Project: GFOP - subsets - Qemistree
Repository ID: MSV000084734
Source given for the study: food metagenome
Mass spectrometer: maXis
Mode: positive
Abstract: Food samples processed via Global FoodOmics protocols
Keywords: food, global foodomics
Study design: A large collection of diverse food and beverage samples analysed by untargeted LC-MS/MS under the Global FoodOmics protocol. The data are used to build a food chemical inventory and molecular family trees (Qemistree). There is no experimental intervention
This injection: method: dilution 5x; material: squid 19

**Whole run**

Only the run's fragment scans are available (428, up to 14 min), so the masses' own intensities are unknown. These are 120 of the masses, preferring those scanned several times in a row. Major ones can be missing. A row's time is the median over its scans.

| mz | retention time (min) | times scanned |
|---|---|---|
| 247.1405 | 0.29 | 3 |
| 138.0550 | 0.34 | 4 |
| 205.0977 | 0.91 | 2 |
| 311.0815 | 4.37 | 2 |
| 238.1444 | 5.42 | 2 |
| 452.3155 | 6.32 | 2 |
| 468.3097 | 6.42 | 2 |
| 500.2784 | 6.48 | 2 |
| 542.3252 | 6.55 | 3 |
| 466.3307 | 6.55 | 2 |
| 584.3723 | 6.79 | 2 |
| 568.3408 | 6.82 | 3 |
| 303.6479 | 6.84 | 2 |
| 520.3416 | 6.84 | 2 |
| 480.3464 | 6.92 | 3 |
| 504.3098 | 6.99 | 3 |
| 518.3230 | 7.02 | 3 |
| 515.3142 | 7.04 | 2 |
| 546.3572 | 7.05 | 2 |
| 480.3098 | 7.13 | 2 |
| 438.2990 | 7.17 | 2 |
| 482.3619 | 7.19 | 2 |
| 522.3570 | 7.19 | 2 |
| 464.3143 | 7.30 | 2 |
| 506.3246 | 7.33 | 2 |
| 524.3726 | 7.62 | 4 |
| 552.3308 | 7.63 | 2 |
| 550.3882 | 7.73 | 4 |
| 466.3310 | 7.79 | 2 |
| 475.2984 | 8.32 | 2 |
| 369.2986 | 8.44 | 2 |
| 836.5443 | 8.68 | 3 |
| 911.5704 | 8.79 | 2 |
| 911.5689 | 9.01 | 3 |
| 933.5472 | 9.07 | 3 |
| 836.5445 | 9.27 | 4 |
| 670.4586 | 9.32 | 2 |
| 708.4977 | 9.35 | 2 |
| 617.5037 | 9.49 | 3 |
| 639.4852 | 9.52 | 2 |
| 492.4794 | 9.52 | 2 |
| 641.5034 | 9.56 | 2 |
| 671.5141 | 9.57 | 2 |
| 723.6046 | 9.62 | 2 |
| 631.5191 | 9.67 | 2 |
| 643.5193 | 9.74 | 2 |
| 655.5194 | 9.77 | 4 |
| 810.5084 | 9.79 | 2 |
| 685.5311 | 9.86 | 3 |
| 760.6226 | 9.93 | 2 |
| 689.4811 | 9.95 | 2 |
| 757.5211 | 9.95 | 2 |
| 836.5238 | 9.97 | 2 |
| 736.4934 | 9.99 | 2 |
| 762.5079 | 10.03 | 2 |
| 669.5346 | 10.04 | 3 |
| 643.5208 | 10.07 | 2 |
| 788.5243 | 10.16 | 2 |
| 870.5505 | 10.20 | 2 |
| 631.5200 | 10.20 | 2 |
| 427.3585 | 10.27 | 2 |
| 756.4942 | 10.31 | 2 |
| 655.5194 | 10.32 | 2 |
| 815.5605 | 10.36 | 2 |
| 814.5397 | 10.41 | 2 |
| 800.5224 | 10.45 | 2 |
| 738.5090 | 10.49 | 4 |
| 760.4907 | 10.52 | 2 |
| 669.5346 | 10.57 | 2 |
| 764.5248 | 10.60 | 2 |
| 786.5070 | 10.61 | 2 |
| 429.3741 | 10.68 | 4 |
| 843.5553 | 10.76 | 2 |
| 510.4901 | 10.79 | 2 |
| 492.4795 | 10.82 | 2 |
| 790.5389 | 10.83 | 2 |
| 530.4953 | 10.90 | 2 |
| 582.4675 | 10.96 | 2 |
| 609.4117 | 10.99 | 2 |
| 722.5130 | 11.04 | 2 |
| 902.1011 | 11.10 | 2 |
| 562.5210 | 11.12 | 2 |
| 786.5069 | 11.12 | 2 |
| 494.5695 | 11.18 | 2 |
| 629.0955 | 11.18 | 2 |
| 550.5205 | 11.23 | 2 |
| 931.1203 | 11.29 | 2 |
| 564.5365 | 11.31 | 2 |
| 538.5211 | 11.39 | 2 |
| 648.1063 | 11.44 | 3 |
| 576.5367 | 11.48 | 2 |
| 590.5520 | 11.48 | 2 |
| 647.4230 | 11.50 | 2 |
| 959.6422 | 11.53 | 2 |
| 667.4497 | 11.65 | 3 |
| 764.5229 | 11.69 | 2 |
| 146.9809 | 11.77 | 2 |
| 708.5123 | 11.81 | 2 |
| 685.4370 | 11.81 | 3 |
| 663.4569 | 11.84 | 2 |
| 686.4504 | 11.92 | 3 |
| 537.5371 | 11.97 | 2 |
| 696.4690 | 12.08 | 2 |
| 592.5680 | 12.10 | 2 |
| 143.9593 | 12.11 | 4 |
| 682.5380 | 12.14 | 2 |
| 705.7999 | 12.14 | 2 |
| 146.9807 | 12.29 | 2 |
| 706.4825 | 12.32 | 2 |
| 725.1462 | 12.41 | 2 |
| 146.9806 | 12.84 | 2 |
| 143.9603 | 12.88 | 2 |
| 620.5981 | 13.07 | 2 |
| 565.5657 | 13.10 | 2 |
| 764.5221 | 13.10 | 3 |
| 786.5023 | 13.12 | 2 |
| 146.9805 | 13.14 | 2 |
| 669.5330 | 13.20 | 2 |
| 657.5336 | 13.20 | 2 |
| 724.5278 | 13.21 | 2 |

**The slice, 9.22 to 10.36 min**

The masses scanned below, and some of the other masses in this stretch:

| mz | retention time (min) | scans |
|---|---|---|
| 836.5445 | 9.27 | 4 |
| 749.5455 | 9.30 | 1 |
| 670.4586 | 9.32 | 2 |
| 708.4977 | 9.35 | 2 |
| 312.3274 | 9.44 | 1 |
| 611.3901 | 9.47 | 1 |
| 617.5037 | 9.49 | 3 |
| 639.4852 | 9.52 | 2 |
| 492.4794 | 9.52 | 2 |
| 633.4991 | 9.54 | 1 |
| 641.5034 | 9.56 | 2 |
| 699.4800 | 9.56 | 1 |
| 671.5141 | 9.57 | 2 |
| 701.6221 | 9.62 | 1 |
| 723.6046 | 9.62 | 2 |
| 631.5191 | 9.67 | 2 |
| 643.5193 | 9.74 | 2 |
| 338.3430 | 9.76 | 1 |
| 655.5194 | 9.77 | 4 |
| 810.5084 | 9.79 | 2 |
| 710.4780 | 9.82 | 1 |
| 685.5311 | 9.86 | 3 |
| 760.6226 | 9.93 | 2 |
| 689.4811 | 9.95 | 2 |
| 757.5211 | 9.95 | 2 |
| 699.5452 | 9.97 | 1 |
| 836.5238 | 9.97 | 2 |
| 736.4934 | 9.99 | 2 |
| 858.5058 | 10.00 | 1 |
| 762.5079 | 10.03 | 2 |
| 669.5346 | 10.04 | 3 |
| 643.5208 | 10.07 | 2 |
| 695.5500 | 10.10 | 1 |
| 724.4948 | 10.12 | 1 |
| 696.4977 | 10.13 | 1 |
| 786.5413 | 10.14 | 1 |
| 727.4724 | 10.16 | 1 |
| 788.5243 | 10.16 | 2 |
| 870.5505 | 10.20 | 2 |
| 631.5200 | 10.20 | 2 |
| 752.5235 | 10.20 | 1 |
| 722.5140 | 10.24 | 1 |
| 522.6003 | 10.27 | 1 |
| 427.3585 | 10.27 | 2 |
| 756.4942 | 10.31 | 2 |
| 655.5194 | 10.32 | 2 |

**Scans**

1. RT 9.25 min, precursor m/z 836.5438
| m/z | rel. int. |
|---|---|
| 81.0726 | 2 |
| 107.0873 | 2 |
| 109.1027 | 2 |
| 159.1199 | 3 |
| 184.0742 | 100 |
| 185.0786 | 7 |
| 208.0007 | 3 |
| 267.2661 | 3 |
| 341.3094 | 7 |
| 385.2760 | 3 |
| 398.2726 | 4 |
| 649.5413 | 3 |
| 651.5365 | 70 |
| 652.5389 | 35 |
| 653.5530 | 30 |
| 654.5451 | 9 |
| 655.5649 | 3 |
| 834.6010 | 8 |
Fragments are those of a phosphatidylserine. Mass fits PS 40:6, C46H78NO10P, as [M+H]+. Only the total of carbons and double bonds is known.
Annotated peaks: 653.5530: C43H73O4+

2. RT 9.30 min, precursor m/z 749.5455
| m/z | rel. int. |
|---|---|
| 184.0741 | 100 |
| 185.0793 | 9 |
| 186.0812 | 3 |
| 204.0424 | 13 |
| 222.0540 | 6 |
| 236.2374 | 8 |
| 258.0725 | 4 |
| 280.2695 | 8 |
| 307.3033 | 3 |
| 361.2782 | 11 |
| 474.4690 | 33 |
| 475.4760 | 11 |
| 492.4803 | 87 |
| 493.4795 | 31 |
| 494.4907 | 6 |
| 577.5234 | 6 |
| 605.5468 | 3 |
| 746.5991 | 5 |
A weak lead: PS O-33:2, C39H74NO9P, [M+NH4]+. Estimated probability 0.59.
Annotated peaks: 204.0424: C7H11NO4P+; 222.0540: C7H13NO5P+; 474.4690: C32H60NO+; 492.4803: C32H62NO2+; 493.4795: C36H61+

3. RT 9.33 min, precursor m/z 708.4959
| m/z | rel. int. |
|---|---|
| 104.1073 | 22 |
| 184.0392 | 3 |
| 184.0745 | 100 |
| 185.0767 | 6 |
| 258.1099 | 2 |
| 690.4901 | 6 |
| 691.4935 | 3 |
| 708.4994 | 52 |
Lipid: PC O-32:6 (C40H70NO7P, [M+H]+). Sum composition; the individual chains are not resolved.
Annotated peaks: 104.1073: C5H14NO+; 690.4901: C40H69NO6P+ loss of H2O; 708.4994: C40H71NO7P+ (precursor)

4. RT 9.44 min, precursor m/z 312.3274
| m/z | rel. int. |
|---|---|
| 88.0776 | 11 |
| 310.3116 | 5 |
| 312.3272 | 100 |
Composition C20H42NO+; not identified further. This scan alone may not settle the call.

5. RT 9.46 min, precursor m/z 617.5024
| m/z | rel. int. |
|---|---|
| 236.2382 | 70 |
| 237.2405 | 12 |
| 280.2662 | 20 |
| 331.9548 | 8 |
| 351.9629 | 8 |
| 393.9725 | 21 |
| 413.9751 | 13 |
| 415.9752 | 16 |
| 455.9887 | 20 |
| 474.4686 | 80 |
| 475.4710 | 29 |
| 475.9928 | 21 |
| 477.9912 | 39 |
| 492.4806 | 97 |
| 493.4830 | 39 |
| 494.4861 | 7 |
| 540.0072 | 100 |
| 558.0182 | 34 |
Ion C34H70N2O5P+, likely [M+H]+ of C34H69N2O5P; structure open.

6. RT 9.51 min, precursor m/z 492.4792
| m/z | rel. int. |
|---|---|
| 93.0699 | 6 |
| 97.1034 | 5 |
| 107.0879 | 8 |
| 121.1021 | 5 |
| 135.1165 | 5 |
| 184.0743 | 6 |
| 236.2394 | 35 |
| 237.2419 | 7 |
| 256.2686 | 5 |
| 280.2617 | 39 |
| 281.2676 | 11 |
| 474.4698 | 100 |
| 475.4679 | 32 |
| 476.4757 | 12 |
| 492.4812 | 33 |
Tentative composition C32H62NO2+. Estimated probability 0.70.
Annotated peaks: 93.0699: C7H9+; 121.1021: C9H13+; 236.2394: C16H30N+; 474.4698: C32H60NO+ loss of H2O; 492.4812: C32H62NO2+ (precursor)

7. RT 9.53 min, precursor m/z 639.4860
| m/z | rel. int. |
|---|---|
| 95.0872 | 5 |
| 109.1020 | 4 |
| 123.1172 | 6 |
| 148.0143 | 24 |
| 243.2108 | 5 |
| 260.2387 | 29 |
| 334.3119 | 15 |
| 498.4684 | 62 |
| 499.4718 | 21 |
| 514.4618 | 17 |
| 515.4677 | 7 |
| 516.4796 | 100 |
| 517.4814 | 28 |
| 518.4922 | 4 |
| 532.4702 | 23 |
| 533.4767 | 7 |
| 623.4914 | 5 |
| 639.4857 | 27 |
Elutes with scan 5, and together they fit one molecule, C34H69N2O5P, as [M+H]+ there and [M+Na]+ here. So this ion is probably C34H69N2NaO5P+.
Annotated peaks: 123.1172: C9H15+; 148.0143: C2H8NNaO3P+; 260.2387: C18H30N+; 334.3119: C22H40NO+; 498.4684: C32H61NNaO+; 514.4618: C32H61NNaO2+; 516.4796: C32H63NNaO2+; 518.4922: C32H65NNaO2+; 639.4857: C34H69N2NaO5P+ (precursor)

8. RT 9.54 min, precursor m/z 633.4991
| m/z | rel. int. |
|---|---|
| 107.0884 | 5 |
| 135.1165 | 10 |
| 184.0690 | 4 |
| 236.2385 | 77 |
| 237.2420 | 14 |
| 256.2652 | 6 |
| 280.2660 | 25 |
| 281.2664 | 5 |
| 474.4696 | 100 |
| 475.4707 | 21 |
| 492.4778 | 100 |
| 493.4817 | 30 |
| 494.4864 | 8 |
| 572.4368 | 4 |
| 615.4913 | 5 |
Composition C34H70N2O6P+; not identified further. Estimated probability 0.99.
Annotated peaks: 236.2385: C16H30N+; 256.2652: C16H34NO+; 280.2660: C18H34NO+; 474.4696: C32H60NO+; 615.4913: C34H68N2O5P+ loss of H2O

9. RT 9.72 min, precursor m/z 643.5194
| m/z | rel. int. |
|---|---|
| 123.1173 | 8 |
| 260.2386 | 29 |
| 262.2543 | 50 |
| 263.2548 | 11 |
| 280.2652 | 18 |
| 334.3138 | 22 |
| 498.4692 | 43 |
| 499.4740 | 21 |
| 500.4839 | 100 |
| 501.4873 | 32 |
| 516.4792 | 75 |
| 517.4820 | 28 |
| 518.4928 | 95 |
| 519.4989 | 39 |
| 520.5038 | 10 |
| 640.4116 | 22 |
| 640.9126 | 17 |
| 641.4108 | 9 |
Tentatively CCCCCCCCCC=CCCC=CC(O)C(COP(=O)(O)CCN)NC(=O)CCCCCCCCCCCCCCC or a related isomer (C36H71N2O5P, [M+H]+). Estimated probability 0.51.
Possible structures for C36H71N2O5P [M+H]+ (probability): CCCCCCCCCC=CCCC=CC(O)C(COP(=O)(O)CCN)NC(=O)CCCCCCCCCCCCCCC 0.44; other 0.56
Annotated peaks: 123.1173: C9H15+; 260.2386: C18H30N+; 262.2543: C18H32N+; 280.2652: C18H34NO+; 334.3138: C22H40NO+; 498.4692: C34H60NO+; 500.4839: C34H62NO+; 516.4792: C34H62NO2+

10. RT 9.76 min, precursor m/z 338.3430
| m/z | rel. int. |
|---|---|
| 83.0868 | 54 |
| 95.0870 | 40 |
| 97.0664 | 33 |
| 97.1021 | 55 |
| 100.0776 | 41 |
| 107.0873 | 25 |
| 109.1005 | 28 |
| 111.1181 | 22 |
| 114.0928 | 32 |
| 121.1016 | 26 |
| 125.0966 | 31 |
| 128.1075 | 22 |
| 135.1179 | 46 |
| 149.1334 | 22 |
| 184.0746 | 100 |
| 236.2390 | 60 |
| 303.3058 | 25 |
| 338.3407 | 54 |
Mass differences fit H2O + NH3 to 303.3058. Small ions: 135.1179 C10H15+, 125.0966 C8H13O+, 121.1016 C9H13+, 111.1181 C8H15+, 97.1021 C7H13+, 83.0868 C6H11+. No confident formula. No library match.

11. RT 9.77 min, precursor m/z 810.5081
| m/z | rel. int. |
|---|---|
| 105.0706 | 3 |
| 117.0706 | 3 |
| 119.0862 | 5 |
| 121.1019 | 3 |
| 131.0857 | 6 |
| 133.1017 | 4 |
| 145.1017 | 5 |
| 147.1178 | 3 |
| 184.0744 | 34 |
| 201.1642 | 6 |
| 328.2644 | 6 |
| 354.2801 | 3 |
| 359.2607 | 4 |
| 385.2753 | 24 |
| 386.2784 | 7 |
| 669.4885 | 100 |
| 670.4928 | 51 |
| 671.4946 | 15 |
Composition C47H73NO8P+; not identified further.

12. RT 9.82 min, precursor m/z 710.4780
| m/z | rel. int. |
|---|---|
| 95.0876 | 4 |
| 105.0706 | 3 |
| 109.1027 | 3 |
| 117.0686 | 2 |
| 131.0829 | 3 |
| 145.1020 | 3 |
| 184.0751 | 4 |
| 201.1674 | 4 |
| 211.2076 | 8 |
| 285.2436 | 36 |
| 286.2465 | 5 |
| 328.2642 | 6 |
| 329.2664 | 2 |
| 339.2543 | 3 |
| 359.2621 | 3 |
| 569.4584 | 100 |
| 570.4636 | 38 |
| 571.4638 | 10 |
PE 34:5, C39H68NO8P, [M+H]+; phosphatidylethanolamine by its class-specific fragments.
Annotated peaks: 211.2076: C14H27O+; 285.2436: C17H33O3+; 328.2642: C22H34NO+

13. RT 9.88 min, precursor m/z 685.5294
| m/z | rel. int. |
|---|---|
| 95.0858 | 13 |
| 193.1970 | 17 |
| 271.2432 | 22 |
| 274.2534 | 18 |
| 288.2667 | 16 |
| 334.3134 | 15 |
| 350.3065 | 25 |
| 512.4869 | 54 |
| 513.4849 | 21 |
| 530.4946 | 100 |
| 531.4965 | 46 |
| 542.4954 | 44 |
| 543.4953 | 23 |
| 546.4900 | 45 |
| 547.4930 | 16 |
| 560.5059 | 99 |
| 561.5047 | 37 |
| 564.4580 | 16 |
Small ions: 95.0858 C7H11+. Candidate ion formulas, none certain: C38H74N2O6P+, score 0.13. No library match.

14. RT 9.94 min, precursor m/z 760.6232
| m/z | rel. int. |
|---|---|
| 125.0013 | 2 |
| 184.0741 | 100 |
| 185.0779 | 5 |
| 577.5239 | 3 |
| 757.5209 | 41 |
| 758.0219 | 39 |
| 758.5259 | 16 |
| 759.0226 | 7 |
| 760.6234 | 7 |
Lipid: PC O-35:1 (C43H86NO7P, [M+H]+). Sum composition; the individual chains are not resolved.

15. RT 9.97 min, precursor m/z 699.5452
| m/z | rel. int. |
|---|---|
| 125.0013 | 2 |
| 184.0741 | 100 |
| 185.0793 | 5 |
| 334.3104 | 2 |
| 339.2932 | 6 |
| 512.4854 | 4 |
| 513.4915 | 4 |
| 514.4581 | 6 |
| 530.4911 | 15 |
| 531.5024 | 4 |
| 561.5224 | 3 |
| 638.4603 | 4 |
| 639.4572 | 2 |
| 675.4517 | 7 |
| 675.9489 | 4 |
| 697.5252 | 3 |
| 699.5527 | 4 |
Level 3: SM 34:3;O2 | C39H75N2O6P | [M+H]+. Only the total of carbons and double bonds is known.
Annotated peaks: 512.4854: C35H62NO+; 699.5527: C39H76N2O6P+ (precursor)

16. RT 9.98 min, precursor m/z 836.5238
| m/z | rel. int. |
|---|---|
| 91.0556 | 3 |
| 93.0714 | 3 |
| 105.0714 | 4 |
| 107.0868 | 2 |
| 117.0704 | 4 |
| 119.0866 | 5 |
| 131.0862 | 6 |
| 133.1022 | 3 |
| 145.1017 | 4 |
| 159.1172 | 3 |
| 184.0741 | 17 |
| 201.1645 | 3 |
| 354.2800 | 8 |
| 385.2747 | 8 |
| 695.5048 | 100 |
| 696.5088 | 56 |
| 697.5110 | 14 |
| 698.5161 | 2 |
Composition C49H75NO8P+; not identified further.

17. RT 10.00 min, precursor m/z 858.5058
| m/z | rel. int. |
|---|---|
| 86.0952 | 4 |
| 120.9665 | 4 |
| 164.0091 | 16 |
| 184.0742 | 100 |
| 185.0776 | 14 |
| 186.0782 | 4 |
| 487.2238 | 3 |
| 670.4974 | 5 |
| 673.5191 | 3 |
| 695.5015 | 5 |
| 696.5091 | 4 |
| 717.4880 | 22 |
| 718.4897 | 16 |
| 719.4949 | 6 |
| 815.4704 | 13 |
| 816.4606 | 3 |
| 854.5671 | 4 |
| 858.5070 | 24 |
Tentative composition C49H74NNaO8P+. Another ion of the same compound would help confirm this. Estimated probability 0.84.
Annotated peaks: 164.0091: C2H8NNaO4P+; 815.4704: C47H69NaO8P+ loss of C2H5N; 858.5070: C49H74NNaO8P+ (precursor)

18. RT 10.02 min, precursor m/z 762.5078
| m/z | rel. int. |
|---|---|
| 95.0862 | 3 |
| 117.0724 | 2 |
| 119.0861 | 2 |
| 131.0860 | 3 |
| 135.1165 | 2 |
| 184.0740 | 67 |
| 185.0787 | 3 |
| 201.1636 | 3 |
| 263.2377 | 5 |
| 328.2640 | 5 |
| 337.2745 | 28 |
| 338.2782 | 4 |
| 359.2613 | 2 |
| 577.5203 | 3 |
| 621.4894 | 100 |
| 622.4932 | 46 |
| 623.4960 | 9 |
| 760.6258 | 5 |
Composition C43H73NO8P+; not identified further. Estimated probability 0.98.
Annotated peaks: 263.2377: C18H31O+; 328.2640: C22H34NO+; 337.2745: C21H37O3+

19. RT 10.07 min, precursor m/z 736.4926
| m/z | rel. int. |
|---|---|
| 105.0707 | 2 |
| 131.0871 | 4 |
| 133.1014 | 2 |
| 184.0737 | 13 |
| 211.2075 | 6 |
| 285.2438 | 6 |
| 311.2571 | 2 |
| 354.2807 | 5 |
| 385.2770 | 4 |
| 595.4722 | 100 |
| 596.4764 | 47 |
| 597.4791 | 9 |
Composition C41H71NO8P+; not identified further.

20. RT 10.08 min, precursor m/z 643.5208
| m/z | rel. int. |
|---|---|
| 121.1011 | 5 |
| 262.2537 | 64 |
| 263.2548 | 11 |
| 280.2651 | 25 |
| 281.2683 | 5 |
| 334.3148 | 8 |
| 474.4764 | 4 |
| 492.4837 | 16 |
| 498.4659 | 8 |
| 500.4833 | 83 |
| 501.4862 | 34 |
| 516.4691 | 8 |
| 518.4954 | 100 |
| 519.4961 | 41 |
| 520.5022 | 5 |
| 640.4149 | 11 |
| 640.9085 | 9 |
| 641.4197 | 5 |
Ion C36H72N2O5P+, likely [M+H]+ of C36H71N2O5P; structure open. Estimated probability 0.91.
Possible structures for C36H71N2O5P [M+H]+ (probability): CCCCCCCCCC=CCCC=CC(O)C(COP(=O)(O)CCN)NC(=O)CCCCCCCCCCCCCCC 0.44; other 0.56
Annotated peaks: 121.1011: C9H13+; 262.2537: C18H32N+; 280.2651: C18H34NO+; 518.4954: C34H64NO2+

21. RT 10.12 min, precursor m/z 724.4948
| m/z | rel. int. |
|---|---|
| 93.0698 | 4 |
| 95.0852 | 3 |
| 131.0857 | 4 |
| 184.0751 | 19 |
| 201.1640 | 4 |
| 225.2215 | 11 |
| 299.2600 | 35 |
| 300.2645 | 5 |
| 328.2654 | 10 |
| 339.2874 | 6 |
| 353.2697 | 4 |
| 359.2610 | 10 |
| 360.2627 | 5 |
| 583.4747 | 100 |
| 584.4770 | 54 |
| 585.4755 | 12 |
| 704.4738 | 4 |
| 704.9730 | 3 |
Composition C40H71NO8P+; not identified further. Estimated probability 0.99. Class: Glycerophospholipids.
Annotated peaks: 131.0857: C10H11+; 201.1640: C15H21+; 225.2215: C15H29O+; 299.2600: C18H35O3+; 328.2654: C22H34NO+; 353.2697: C21H37O4+; 359.2610: C23H35O3+; 583.4747: C38H63O4+

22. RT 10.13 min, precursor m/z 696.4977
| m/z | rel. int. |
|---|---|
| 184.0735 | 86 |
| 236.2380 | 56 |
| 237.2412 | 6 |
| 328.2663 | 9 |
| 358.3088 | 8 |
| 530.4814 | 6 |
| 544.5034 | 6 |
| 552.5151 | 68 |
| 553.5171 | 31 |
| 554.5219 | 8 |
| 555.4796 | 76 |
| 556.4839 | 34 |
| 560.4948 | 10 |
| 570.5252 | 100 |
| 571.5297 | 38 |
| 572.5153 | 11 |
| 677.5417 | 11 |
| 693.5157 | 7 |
Tentative composition C39H71NO7P+. Estimated probability 0.79.
Annotated peaks: 236.2380: C16H30N+; 328.2663: C22H34NO+; 555.4796: C37H63O3+

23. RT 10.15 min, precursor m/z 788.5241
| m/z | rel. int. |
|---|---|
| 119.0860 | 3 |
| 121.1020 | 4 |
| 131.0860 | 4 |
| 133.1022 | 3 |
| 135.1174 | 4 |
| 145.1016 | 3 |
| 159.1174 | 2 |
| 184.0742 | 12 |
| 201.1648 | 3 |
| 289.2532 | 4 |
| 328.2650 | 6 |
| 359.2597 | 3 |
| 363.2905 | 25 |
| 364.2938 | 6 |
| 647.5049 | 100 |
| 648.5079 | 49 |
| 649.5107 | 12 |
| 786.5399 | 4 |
Composition C45H75NO8P+; not identified further.

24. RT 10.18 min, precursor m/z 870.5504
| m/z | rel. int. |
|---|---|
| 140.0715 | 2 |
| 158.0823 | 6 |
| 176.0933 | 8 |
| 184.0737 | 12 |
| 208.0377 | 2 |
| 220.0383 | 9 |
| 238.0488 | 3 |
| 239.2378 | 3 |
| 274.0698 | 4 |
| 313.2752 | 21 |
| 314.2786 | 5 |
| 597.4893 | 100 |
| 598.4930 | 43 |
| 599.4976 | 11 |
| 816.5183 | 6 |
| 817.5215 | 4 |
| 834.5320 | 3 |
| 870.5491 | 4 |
Ion C46H81NO12P+, likely [M+H]+ of C46H80NO12P; structure open. Estimated probability 0.76.
Possible structures for C46H80NO12P [M+H]+ (probability): CCC=CCC=CCC=CCC=CCC=CCCCC(=O)OC(COC(=O)CCCCCCCCCCCCCCC)COP(=O)(O)OCCNCC1(O)OCC(O)C1O (in silico) 0.14; other 0.86
Annotated peaks: 158.0823: C7H12NO3+; 176.0933: C7H14NO4+; 220.0383: C7H11NO5P+; 313.2752: C19H37O3+; 870.5491: C46H81NO12P+ (precursor)

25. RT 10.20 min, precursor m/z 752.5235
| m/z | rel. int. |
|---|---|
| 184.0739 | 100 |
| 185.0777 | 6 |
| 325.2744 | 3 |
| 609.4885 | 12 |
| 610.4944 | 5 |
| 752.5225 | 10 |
Fragments are those of a phosphatidylcholine. Mass fits PC 34:5, C42H74NO8P, as [M+H]+. Sum composition; the individual chains are not resolved.

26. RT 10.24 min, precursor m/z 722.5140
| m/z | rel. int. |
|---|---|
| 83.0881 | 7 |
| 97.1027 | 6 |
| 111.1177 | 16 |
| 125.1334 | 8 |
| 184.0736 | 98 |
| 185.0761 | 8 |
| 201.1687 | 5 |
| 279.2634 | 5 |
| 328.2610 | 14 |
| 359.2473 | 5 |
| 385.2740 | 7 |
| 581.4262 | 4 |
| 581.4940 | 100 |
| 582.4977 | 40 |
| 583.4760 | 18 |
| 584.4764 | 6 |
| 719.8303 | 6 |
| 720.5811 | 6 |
Composition C41H73NO7P+; not identified further. Estimated probability 0.99. Class: Glycerophospholipids.
Annotated peaks: 111.1177: C8H15+; 125.1334: C9H17+; 385.2740: C18H42O6P+; 583.4760: C38H63O4+

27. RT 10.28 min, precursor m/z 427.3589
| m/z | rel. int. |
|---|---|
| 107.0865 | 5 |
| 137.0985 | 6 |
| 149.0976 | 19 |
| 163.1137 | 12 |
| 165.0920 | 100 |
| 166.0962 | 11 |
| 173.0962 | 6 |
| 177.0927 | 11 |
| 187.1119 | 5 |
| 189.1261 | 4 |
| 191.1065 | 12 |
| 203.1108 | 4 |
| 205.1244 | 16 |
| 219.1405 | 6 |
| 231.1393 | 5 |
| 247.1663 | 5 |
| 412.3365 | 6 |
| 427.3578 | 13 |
Composition C29H47O2+; not identified further. Estimated probability 0.94.
Possible structures for C29H46O2 [M+H]+ (probability): CC(C)=CCCC(C)=CCCC(C)CCCC1(C)CCc2c(C)c(O)c(C)c(C)c2O1 0.48; other 0.52
Annotated peaks: 107.0865: C8H11+; 149.0976: C10H13O+; 163.1137: C11H15O+; 165.0920: C10H13O2+; 173.0962: C12H13O+; 177.0927: C11H13O2+; 187.1119: C13H15O+; 205.1244: C13H17O2+; 231.1393: C15H19O2+; 427.3578: C29H47O2+ (precursor)

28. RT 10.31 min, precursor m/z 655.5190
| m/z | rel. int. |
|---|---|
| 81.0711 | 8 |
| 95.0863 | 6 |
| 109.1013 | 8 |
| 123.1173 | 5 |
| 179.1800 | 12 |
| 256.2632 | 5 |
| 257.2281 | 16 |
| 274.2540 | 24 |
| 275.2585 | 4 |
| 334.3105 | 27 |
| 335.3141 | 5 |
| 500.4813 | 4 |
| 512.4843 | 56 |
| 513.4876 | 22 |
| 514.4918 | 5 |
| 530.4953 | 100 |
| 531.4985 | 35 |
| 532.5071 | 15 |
Small ions: 123.1173 C9H15+, 109.1013 C8H13+, 95.0863 C7H11+. No confident formula. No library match.

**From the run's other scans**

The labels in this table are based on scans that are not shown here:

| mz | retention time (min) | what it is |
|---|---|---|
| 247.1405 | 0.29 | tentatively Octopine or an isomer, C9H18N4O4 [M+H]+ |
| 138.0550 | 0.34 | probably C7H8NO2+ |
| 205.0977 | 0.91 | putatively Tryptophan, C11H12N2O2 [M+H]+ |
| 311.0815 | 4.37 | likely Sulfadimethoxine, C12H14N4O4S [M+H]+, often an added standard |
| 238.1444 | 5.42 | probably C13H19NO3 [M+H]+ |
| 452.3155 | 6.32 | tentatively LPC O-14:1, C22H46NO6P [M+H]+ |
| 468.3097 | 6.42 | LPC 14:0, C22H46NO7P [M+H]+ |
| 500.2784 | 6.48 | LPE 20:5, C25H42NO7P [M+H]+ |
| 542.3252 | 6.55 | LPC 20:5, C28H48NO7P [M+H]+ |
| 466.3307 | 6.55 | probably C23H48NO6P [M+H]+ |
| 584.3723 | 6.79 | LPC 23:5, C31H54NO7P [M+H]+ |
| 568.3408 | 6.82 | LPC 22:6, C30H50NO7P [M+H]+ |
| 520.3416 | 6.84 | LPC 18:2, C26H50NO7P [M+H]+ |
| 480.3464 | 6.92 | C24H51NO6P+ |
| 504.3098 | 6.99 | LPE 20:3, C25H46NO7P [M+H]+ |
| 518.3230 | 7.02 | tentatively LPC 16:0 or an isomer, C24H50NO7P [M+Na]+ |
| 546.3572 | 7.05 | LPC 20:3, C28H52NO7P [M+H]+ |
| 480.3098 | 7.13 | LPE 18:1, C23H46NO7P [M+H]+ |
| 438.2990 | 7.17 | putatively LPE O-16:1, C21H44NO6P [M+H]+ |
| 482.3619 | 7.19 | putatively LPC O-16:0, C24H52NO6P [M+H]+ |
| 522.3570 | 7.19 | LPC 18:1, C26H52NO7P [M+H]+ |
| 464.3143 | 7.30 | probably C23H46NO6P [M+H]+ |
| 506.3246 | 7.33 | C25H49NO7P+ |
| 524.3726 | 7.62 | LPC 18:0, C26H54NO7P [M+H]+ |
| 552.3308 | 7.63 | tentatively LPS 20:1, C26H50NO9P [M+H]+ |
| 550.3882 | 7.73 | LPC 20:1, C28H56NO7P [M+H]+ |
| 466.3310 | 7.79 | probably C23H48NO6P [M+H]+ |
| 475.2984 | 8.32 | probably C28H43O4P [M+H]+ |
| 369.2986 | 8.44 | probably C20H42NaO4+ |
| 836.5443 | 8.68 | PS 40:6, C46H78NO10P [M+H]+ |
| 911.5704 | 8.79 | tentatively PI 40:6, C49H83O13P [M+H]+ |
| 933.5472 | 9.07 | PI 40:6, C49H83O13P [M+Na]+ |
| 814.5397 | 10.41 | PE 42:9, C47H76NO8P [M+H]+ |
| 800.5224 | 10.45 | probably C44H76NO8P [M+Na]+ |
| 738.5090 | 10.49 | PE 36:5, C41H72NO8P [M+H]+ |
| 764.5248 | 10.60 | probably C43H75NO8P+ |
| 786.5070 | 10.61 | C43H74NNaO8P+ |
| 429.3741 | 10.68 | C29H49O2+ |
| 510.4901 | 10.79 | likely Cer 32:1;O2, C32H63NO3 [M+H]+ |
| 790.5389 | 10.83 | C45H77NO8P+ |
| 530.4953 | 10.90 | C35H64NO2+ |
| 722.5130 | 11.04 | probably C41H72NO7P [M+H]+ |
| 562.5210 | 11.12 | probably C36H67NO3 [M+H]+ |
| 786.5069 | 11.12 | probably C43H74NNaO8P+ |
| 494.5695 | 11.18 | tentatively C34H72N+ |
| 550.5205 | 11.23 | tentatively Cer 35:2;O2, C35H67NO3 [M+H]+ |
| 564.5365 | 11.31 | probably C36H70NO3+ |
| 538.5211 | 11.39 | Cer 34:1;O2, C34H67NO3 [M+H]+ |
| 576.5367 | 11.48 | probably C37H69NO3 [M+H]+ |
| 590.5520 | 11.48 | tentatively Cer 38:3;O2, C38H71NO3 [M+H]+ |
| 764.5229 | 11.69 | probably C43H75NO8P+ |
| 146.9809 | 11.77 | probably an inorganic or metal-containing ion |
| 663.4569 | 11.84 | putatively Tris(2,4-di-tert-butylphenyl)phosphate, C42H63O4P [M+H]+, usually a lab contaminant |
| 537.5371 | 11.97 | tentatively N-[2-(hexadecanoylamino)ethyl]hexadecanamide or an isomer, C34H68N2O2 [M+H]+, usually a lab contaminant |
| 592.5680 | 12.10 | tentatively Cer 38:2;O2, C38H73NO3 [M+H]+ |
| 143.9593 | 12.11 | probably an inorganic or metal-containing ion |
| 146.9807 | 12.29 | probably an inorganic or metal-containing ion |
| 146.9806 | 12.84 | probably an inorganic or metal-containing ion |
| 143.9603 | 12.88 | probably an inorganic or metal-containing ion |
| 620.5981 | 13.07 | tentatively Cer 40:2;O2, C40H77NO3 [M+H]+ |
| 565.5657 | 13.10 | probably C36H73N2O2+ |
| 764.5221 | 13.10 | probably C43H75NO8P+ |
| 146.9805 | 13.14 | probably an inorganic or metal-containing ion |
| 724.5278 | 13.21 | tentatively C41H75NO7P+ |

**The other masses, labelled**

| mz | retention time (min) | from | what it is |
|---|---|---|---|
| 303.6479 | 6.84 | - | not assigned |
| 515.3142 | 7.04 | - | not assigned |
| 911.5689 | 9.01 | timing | probably [M+H]+ of the molecule that gives 933.5472 (PI 40:6) |
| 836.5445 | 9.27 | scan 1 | PS 40:6, C46H78NO10P [M+H]+ |
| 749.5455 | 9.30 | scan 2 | tentatively PS O-33:2, C39H74NO9P [M+NH4]+ |
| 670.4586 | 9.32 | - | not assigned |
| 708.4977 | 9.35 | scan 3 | PC O-32:6, C40H70NO7P [M+H]+ |
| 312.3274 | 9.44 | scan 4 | probably C20H42NO+ |
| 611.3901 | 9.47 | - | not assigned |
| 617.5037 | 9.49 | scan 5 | probably C34H69N2O5P [M+H]+ |
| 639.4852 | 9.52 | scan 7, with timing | probably [M+Na]+ of the molecule that gives 617.5037 (C34H69N2O5P) |
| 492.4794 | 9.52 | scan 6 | tentatively C32H62NO2+ |
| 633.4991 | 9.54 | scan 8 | C34H70N2O6P+ |
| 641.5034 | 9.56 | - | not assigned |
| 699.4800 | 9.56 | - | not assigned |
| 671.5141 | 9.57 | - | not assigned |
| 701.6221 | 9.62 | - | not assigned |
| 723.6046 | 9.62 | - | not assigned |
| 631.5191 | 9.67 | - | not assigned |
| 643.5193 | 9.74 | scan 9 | tentatively CCCCCCCCCC=CCCC=CC(O)C(COP(=O)(O)CCN)NC(=O)CCCCCCCCCCCCCCC or an isomer, C36H71N2O5P [M+H]+ |
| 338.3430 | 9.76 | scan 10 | not assigned |
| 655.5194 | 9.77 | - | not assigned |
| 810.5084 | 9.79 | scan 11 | probably C47H73NO8P+ |
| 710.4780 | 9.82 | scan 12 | PE 34:5, C39H68NO8P [M+H]+ |
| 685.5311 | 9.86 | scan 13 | not assigned |
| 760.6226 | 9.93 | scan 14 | PC O-35:1, C43H86NO7P [M+H]+ |
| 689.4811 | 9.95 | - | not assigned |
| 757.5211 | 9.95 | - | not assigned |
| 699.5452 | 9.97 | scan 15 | SM 34:3;O2, C39H75N2O6P [M+H]+ |
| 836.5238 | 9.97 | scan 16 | probably C49H75NO8P+ |
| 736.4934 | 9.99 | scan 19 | probably C41H71NO8P+ |
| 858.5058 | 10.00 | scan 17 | tentatively C49H74NNaO8P+ |
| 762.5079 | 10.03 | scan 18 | C43H73NO8P+ |
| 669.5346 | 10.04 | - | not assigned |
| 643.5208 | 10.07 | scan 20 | probably C36H71N2O5P [M+H]+ |
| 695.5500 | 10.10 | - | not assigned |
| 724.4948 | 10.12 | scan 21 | C40H71NO8P+ |
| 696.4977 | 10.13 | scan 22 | tentatively C39H71NO7P+ |
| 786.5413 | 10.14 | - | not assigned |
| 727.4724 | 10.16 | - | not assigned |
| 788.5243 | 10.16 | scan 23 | probably C45H75NO8P+ |
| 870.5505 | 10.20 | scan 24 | probably C46H80NO12P [M+H]+ |
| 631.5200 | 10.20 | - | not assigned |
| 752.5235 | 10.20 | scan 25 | PC 34:5, C42H74NO8P [M+H]+ |
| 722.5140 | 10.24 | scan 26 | C41H73NO7P+ |
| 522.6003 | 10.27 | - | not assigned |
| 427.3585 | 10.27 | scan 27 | C29H47O2+ |
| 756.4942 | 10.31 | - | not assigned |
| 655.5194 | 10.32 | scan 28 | not assigned |
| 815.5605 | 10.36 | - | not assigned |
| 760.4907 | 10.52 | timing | probably [M+Na]+ of the molecule that gives 738.5090 (PE 36:5) |
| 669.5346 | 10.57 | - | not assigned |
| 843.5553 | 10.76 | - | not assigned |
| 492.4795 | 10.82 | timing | probably [M+H-H2O]+ of the molecule that gives 510.4901 (likely Cer 32:1;O2) |
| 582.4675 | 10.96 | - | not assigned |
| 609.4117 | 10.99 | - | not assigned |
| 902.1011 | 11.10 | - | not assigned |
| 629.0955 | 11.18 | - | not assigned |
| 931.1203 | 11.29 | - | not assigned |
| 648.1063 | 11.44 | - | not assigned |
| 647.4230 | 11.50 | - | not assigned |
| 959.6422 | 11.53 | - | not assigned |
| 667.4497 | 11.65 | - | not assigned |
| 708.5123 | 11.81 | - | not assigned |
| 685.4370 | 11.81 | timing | probably [M+Na]+ of the molecule that gives 663.4569 (putatively Tris(2,4-di-tert-butylphenyl)phosphate), usually a lab contaminant |
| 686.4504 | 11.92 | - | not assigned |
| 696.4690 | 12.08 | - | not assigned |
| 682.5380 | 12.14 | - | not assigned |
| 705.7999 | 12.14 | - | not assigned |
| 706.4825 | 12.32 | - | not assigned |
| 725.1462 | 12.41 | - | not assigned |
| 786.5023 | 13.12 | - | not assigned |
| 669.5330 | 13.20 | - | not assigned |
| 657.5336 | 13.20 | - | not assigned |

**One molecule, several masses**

- At 9.07 min, 2 masses probably come from one molecule, PI 40:6 (C49H83O13P): 933.5472 [M+Na]+ and 911.5689 [M+H]+.
- At 9.49 min, 2 masses probably come from one molecule, C34H69N2O5P: 617.5037 [M+H]+ and 639.4852 [M+Na]+.
- At 10.49 min, 2 masses probably come from one molecule, PE 36:5 (C41H72NO8P): 738.5090 [M+H]+ and 760.4907 [M+Na]+.
- At 10.79 min, 2 masses probably come from one molecule, likely Cer 32:1;O2 (C32H63NO3): 510.4901 [M+H]+ and 492.4795 [M+H-H2O]+.
- At 11.84 min, 2 masses probably come from one molecule, putatively Tris(2,4-di-tert-butylphenyl)phosphate (C42H63O4P), usually a lab contaminant: 663.4569 [M+H]+ and 685.4370 [M+Na]+.